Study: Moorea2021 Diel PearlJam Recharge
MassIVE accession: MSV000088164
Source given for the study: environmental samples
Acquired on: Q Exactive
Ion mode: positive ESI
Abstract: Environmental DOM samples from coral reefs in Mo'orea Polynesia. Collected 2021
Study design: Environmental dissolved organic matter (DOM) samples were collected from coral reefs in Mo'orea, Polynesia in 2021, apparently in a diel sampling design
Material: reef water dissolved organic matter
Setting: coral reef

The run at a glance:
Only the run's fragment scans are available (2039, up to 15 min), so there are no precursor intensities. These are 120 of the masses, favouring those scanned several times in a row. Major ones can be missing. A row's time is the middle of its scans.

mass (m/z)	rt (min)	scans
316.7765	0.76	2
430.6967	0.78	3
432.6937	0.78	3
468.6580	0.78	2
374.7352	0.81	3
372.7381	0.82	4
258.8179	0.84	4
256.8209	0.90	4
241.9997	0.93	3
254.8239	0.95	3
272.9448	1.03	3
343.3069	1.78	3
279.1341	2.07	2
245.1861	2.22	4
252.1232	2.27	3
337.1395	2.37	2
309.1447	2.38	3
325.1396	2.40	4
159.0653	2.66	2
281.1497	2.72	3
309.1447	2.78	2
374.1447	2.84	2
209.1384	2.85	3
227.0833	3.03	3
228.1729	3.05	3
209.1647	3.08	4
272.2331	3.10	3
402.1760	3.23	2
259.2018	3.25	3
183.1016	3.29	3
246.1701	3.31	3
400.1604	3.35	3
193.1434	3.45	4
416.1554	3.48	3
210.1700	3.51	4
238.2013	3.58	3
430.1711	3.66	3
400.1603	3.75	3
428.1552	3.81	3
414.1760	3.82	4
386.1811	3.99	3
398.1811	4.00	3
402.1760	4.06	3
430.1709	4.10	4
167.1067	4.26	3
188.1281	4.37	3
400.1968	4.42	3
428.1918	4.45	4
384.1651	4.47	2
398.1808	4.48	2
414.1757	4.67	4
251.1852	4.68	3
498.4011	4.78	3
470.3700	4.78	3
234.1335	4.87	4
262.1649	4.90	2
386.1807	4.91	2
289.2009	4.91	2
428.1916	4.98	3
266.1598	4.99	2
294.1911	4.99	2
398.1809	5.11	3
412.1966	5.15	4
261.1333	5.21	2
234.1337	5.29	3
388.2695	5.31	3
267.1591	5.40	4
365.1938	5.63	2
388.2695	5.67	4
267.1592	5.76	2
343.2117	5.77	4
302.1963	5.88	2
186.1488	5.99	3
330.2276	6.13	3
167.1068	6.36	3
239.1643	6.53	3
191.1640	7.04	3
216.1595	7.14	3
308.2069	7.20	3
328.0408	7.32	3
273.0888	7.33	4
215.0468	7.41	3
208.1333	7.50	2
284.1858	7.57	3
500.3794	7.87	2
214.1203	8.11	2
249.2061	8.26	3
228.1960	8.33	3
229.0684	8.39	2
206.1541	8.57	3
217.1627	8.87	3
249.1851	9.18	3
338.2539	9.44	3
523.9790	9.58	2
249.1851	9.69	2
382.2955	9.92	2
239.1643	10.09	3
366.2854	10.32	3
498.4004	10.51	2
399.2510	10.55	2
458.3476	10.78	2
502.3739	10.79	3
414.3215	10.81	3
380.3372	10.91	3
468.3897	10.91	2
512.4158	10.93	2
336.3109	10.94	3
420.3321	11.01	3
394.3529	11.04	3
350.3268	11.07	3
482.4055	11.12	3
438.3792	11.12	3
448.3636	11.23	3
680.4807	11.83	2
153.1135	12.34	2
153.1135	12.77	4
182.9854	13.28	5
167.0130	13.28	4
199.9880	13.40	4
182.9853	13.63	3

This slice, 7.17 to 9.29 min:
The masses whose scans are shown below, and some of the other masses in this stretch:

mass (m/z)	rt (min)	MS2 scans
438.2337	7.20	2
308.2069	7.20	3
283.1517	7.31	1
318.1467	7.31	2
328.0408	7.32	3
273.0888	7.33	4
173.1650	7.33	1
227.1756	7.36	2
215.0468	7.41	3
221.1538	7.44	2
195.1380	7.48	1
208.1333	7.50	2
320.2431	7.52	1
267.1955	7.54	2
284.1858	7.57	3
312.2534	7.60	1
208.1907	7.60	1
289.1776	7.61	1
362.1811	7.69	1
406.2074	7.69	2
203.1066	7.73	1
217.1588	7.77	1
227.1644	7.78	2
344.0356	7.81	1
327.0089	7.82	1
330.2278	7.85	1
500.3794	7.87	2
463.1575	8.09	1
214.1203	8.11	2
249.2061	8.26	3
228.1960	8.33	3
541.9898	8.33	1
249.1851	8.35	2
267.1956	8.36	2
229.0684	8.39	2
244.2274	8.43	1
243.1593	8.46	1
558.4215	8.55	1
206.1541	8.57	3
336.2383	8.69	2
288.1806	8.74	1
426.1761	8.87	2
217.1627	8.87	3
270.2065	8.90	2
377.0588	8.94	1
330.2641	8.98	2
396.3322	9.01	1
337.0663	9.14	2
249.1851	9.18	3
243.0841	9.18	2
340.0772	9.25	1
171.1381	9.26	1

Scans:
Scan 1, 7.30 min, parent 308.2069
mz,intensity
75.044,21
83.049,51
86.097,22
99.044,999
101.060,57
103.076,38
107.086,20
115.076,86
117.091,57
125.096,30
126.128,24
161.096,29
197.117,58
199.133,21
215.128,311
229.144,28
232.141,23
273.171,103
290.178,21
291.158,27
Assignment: C14H30NO6+; most likely C14H26O6 as [M+NH4]+. No structure assigned.
Peak formulas, by exact mass: 83.049 C5H7O+; 99.044 C5H7O2+; 101.060 C5H9O2+; 115.076 C6H11O2+; 117.091 C6H13O2+; 197.117 C11H17O3+; 215.128 C11H19O4+

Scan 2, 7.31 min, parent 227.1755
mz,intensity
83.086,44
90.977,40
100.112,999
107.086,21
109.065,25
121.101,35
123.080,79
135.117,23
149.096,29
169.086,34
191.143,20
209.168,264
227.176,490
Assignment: Composition C12H23N2O2+; not identified further.
Peak formulas, by exact mass: 83.086 C6H11+; 100.112 C6H14N+; 123.080 C8H11O+; 227.176 C12H23N2O2+ precursor

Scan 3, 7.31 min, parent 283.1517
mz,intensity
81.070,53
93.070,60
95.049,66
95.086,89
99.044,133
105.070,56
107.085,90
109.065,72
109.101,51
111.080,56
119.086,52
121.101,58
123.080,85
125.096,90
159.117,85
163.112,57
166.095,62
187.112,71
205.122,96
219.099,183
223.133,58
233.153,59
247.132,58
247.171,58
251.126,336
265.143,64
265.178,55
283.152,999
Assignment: C13H24NaO5+; most likely C13H24O5 as [M+Na]+. No structure assigned.
Peak formulas, by exact mass: 81.070 C6H9+; 93.070 C7H9+; 95.049 C6H7O+; 95.086 C7H11+; 99.044 C5H7O2+; 105.070 C8H9+; 107.085 C8H11+; 109.065 C7H9O+; 109.101 C8H13+; 111.080 C7H11O+; 119.086 C9H11+; 121.101 C9H13+; 123.080 C8H11O+; 125.096 C8H13O+; 159.117 C12H15+; 163.112 C11H15O+; 187.112 C13H15O+; 205.122 C13H17O2+; 223.133 C13H19O3+; 251.126 C12H20NaO4+ (loss of CH4O); 283.152 C13H24NaO5+ precursor

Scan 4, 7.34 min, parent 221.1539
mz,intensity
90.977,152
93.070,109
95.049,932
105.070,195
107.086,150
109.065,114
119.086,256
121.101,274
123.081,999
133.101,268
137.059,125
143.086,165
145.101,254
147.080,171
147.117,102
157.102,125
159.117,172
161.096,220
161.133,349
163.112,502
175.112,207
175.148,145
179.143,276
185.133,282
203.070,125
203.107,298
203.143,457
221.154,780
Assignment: Composition C14H21O2+; not identified further.
Peak formulas, by exact mass: 93.070 C7H9+; 95.049 C6H7O+; 105.070 C8H9+; 107.086 C8H11+; 109.065 C7H9O+; 119.086 C9H11+; 121.101 C9H13+; 123.081 C8H11O+ (loss of C6H10O); 133.101 C10H13+ (loss of C4H8O2); 137.059 C8H9O2+ (loss of C6H12); 143.086 C11H11+; 145.101 C11H13+ (loss of C3H8O2); 147.080 C10H11O+ (loss of C4H10O); 147.117 C11H15+ (loss of C3H6O2); 157.102 C12H13+; 159.117 C12H15+ (loss of C2H6O2); 161.096 C11H13O+ (loss of C3H8O); 161.133 C12H17+ (loss of C2H4O2); 163.112 C11H15O+ (loss of C3H6O); 175.112 C12H15O+ (loss of C2H6O); 175.148 C13H19+ (loss of CH2O2); 179.143 C12H19O+ (loss of C2H2O); 185.133 C14H17+ (loss of 2 H2O); 203.143 C14H19O+ (loss of H2O); 221.154 C14H21O2+ precursor

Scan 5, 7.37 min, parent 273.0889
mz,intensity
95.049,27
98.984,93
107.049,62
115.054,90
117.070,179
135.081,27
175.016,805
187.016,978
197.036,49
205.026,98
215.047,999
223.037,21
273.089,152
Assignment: Composition C14H18KO3+; not identified further. Another ion of the same compound would help confirm this.
Peak formulas, by exact mass: 98.984 C2H4KO2+; 107.049 C7H7O+; 115.054 C9H7+; 117.070 C9H9+; 175.016 C8H8KO2+ (loss of C6H10O); 187.016 C9H8KO2+ (loss of C5H10O); 197.036 C11H10KO+ (loss of C3H8O2); 205.026 C9H10KO3+ (loss of C5H8); 215.047 C11H12KO2+ (loss of C3H6O); 273.089 C14H18KO3+ precursor

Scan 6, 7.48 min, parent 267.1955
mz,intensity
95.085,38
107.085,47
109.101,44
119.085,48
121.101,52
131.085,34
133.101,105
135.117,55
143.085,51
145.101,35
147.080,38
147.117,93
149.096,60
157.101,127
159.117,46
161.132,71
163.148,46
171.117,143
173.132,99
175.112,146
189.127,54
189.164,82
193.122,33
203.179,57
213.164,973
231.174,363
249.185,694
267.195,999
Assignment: C16H27O3+; most likely C16H26O3 as [M+H]+. No structure assigned.
Peak formulas, by exact mass: 107.085 C8H11+; 109.101 C8H13+; 119.085 C9H11+; 121.101 C9H13+; 133.101 C10H13+; 135.117 C10H15+; 143.085 C11H11+; 147.117 C11H15+; 149.096 C10H13O+; 161.132 C12H17+; 163.148 C12H19+; 171.117 C13H15+; 173.132 C13H17+; 189.127 C13H17O+; 189.164 C14H21+ (loss of C2H6O3); 203.179 C15H23+ (loss of CH2O2 + H2O); 213.164 C16H21+ (loss of 3 H2O); 231.174 C16H23O+ (loss of 2 H2O); 249.185 C16H25O2+ (loss of H2O); 267.195 C16H27O3+ precursor

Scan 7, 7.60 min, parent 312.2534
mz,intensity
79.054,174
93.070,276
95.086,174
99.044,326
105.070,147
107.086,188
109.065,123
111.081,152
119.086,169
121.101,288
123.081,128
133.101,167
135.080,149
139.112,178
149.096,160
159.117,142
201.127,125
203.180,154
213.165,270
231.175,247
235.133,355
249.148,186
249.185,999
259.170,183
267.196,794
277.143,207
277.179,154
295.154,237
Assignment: C18H34NO3+; most likely C18H30O3 as [M+NH4]+. No structure assigned.
Peak formulas, by exact mass: 79.054 C6H7+; 93.070 C7H9+; 95.086 C7H11+; 99.044 C5H7O2+; 105.070 C8H9+; 107.086 C8H11+; 109.065 C7H9O+; 111.081 C7H11O+; 119.086 C9H11+; 121.101 C9H13+; 123.081 C8H11O+; 133.101 C10H13+; 135.080 C9H11O+; 139.112 C9H15O+; 149.096 C10H13O+; 159.117 C12H15+; 203.180 C15H23+; 213.165 C16H21+; 231.175 C16H23O+; 249.185 C16H25O2+; 267.196 C16H27O3+ (loss of C2H7N)

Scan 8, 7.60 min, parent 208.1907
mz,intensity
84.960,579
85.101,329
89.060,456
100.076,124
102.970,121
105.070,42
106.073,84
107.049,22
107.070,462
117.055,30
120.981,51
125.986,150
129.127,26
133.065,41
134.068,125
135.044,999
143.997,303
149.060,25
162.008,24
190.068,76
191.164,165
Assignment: Composition C10H26NO3+; not identified further.

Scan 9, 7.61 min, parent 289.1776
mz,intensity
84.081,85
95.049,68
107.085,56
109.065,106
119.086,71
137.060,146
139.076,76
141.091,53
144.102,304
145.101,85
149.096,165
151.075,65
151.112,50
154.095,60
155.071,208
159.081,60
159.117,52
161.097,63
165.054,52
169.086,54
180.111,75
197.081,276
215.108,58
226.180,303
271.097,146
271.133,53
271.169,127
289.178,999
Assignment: Elutes with scan 6, and the two masses fit one molecule, C16H26O3, as [M+H]+ there and [M+Na]+ here. Going by this scan only: Fragments with one fitting formula: 151.112 C10H15O+, 149.096 C10H13O+, 144.102 C7H14NO2+, 141.091 C8H13O2+, 139.076 C8H11O2+, 137.060 C8H9O2+, 119.086 C9H11+, 109.065 C7H9O+, 107.085 C8H11+, 95.049 C6H7O+, 84.081 C5H10N+. Possible markers: 84.081 (lysine or pipecolate immonium). No formula scored well. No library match.

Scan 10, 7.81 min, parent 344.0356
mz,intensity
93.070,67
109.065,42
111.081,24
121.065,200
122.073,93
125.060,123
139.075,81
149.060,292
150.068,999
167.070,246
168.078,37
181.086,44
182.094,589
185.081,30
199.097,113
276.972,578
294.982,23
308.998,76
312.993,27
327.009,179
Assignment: Losses from the precursor: NH3 to 327.009. Fragments with one fitting formula: 139.075 C8H11O2+, 125.060 C7H9O2+, 121.065 C8H9O+, 93.070 C7H9+. Ranked ion formulas (unconfirmed): C14H15ClNO5S+ 0.44. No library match.

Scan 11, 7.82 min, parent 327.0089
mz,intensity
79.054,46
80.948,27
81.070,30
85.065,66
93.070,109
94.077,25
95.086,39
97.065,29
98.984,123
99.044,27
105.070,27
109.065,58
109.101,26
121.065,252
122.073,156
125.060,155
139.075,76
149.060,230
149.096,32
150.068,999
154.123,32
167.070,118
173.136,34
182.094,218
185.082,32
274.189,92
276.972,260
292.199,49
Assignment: Fragments with one fitting formula: 125.060 C7H9O2+, 121.065 C8H9O+, 109.065 C7H9O+, 93.070 C7H9+, 85.065 C5H9O+. Ranked ion formulas (unconfirmed): C14H12ClO5S+ 0.29; C11H12BrN4O3+ 0.09. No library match.

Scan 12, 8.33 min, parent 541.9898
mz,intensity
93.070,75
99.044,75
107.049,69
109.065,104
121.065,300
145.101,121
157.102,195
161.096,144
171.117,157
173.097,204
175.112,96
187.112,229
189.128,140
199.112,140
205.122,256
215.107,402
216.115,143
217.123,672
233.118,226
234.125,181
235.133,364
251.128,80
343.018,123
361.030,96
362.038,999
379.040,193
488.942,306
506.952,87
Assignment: Fragments with one fitting formula: 171.117 C13H15+, 157.102 C12H13+, 145.101 C11H13+, 121.065 C8H9O+, 109.065 C7H9O+, 107.049 C7H7O+, 99.044 C5H7O2+, 93.070 C7H9+. No formula scored well. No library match.

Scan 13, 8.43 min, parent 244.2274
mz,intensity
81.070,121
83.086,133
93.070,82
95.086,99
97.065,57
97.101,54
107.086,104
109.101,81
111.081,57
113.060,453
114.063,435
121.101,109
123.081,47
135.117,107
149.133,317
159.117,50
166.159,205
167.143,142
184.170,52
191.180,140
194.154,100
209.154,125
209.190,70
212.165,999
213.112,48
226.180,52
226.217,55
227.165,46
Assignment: Composition C14H30NO2+; not identified further. Much of the strong signal is not assigned to this ion.

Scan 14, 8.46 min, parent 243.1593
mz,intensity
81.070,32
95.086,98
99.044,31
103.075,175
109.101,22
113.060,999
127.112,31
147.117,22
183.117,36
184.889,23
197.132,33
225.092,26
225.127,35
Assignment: C13H23O4+; most likely C13H22O4 as [M+H]+. No structure assigned.
Peak formulas, by exact mass: 95.086 C7H11+; 103.075 C5H11O2+; 113.060 C6H9O2+

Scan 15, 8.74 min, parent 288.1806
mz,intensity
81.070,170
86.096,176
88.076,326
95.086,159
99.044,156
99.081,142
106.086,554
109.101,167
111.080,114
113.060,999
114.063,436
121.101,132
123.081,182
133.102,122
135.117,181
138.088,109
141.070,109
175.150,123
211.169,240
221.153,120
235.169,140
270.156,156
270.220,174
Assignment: Best ion formula, uncertain: C14H26NO5+.
Peak formulas, by exact mass: 81.070 C6H9+; 86.096 C5H12N+; 88.076 C4H10NO+; 95.086 C7H11+; 99.044 C5H7O2+; 99.081 C6H11O+; 106.086 C4H12NO2+; 109.101 C8H13+; 111.080 C7H11O+; 113.060 C6H9O2+; 121.101 C9H13+; 123.081 C8H11O+; 133.102 C10H13+; 135.117 C10H15+; 141.070 C11H9+; 211.169 C13H23O2+ (loss of CH3NO3)

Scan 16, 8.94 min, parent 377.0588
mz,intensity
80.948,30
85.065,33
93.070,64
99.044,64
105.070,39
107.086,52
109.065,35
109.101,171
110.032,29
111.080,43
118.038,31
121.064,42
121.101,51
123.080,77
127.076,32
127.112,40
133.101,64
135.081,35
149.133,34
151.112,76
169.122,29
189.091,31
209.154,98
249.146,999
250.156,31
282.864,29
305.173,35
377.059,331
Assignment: Fragments with one fitting formula: 151.112 C10H15O+, 133.101 C10H13+, 123.080 C8H11O+, 121.101 C9H13+, 109.101 C8H13+, 107.086 C8H11+, 99.044 C5H7O2+, 93.070 C7H9+. No formula scored well. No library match.

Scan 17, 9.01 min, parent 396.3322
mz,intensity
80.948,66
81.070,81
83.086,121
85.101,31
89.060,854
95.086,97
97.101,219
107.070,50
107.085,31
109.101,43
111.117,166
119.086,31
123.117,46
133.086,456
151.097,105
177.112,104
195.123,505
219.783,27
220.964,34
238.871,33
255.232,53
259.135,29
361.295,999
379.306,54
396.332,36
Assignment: C20H46NO6+; most likely C20H42O6 as [M+NH4]+. No structure assigned.
Peak formulas, by exact mass: 81.070 C6H9+; 83.086 C6H11+; 89.060 C4H9O2+; 95.086 C7H11+; 97.101 C7H13+; 107.070 C4H11O3+; 109.101 C8H13+; 111.117 C8H15+; 123.117 C9H15+; 133.086 C6H13O3+; 151.097 C6H15O4+; 177.112 C8H17O4+; 195.123 C8H19O5+; 361.295 C20H41O5+ (loss of H2O + NH3); 379.306 C20H43O6+ (loss of NH3); 396.332 C20H46NO6+ precursor
Possible structures for C20H42O6 [M+NH4]+ (probability): CCCCCCCCCCC(O)COCCOCCOCCOCCO (0.23); OCCCCCCCCCCCCOCCOCCOCCOCCO (0.06); other (0.71)

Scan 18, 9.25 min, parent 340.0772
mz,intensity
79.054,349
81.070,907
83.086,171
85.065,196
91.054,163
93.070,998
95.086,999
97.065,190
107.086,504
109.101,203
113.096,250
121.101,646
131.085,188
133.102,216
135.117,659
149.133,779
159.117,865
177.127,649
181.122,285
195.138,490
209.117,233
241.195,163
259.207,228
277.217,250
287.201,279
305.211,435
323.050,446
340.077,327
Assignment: Losses from the precursor: NH3 to 323.050. Fragments with one fitting formula: 135.117 C10H15+, 133.102 C10H13+, 131.085 C10H11+, 121.101 C9H13+, 113.096 C7H13O+, 109.101 C8H13+, 107.086 C8H11+, 97.065 C6H9O+, 95.086 C7H11+, 93.070 C7H9+, 91.054 C7H7+, 85.065 C5H9O+, 83.086 C6H11+, 81.070 C6H9+, 79.054 C6H7+. Possible markers: 91.054 (benzyl or tropylium). Ranked ion formulas (unconfirmed): C16H19ClNO3S+ 0.35. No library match.

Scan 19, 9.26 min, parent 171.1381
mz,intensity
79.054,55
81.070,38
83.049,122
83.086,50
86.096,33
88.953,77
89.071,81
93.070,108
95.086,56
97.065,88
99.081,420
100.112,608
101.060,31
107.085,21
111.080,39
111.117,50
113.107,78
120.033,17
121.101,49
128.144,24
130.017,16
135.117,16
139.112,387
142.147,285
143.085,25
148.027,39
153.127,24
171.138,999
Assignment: C10H19O2+; most likely C10H18O2 as [M+H]+. No structure assigned.

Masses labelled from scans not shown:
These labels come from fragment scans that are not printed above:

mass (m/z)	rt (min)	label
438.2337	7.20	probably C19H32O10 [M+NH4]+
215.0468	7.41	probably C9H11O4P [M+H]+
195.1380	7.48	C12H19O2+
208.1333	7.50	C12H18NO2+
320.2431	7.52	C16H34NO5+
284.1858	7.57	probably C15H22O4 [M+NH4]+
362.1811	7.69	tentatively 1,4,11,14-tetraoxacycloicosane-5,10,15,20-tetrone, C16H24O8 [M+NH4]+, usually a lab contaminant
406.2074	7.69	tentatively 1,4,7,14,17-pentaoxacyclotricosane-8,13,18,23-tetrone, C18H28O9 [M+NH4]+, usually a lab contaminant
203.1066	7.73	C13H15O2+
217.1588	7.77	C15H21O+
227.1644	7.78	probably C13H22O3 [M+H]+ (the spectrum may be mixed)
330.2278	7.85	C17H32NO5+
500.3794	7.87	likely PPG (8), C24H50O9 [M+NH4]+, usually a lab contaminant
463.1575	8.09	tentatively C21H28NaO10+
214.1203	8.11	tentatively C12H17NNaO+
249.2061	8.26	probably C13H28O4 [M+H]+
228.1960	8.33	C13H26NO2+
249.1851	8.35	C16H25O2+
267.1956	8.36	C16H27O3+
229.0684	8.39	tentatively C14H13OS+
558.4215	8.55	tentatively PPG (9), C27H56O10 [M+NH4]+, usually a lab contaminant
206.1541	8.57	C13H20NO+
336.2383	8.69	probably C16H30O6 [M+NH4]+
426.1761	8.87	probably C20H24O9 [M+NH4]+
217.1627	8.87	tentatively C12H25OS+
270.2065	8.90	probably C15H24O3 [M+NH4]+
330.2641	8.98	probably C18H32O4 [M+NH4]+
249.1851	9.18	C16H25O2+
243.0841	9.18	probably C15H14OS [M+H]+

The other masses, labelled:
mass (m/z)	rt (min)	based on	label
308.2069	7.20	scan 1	probably C14H26O6 [M+NH4]+
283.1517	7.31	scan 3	probably C13H24O5 [M+Na]+
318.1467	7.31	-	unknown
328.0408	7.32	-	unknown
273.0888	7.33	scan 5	probably C14H18KO3+
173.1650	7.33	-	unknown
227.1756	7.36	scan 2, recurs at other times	C12H23N2O2+ (perhaps background, or a peak's tail)
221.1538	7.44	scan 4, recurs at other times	C14H21O2+ (perhaps background, or a peak's tail)
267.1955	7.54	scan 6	probably C16H26O3 [M+H]+
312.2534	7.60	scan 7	probably C18H30O3 [M+NH4]+
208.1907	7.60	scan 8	probably C10H26NO3+
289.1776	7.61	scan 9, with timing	probably [M+Na]+ of the molecule that gives 267.1955 (C16H26O3)
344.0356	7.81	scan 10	unknown
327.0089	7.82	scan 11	unknown
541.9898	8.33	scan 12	unknown
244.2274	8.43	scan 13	probably C14H30NO2+ (the spectrum may be mixed)
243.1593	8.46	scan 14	probably C13H22O4 [M+H]+
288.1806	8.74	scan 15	tentatively C14H26NO5+
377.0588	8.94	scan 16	unknown
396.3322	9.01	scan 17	probably C20H42O6 [M+NH4]+
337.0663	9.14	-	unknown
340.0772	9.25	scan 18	unknown
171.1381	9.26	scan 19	probably C10H18O2 [M+H]+

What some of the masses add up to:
- At 7.54 min, 2 masses probably come from one molecule, C16H26O3: 267.1955 [M+H]+ and 289.1776 [M+Na]+.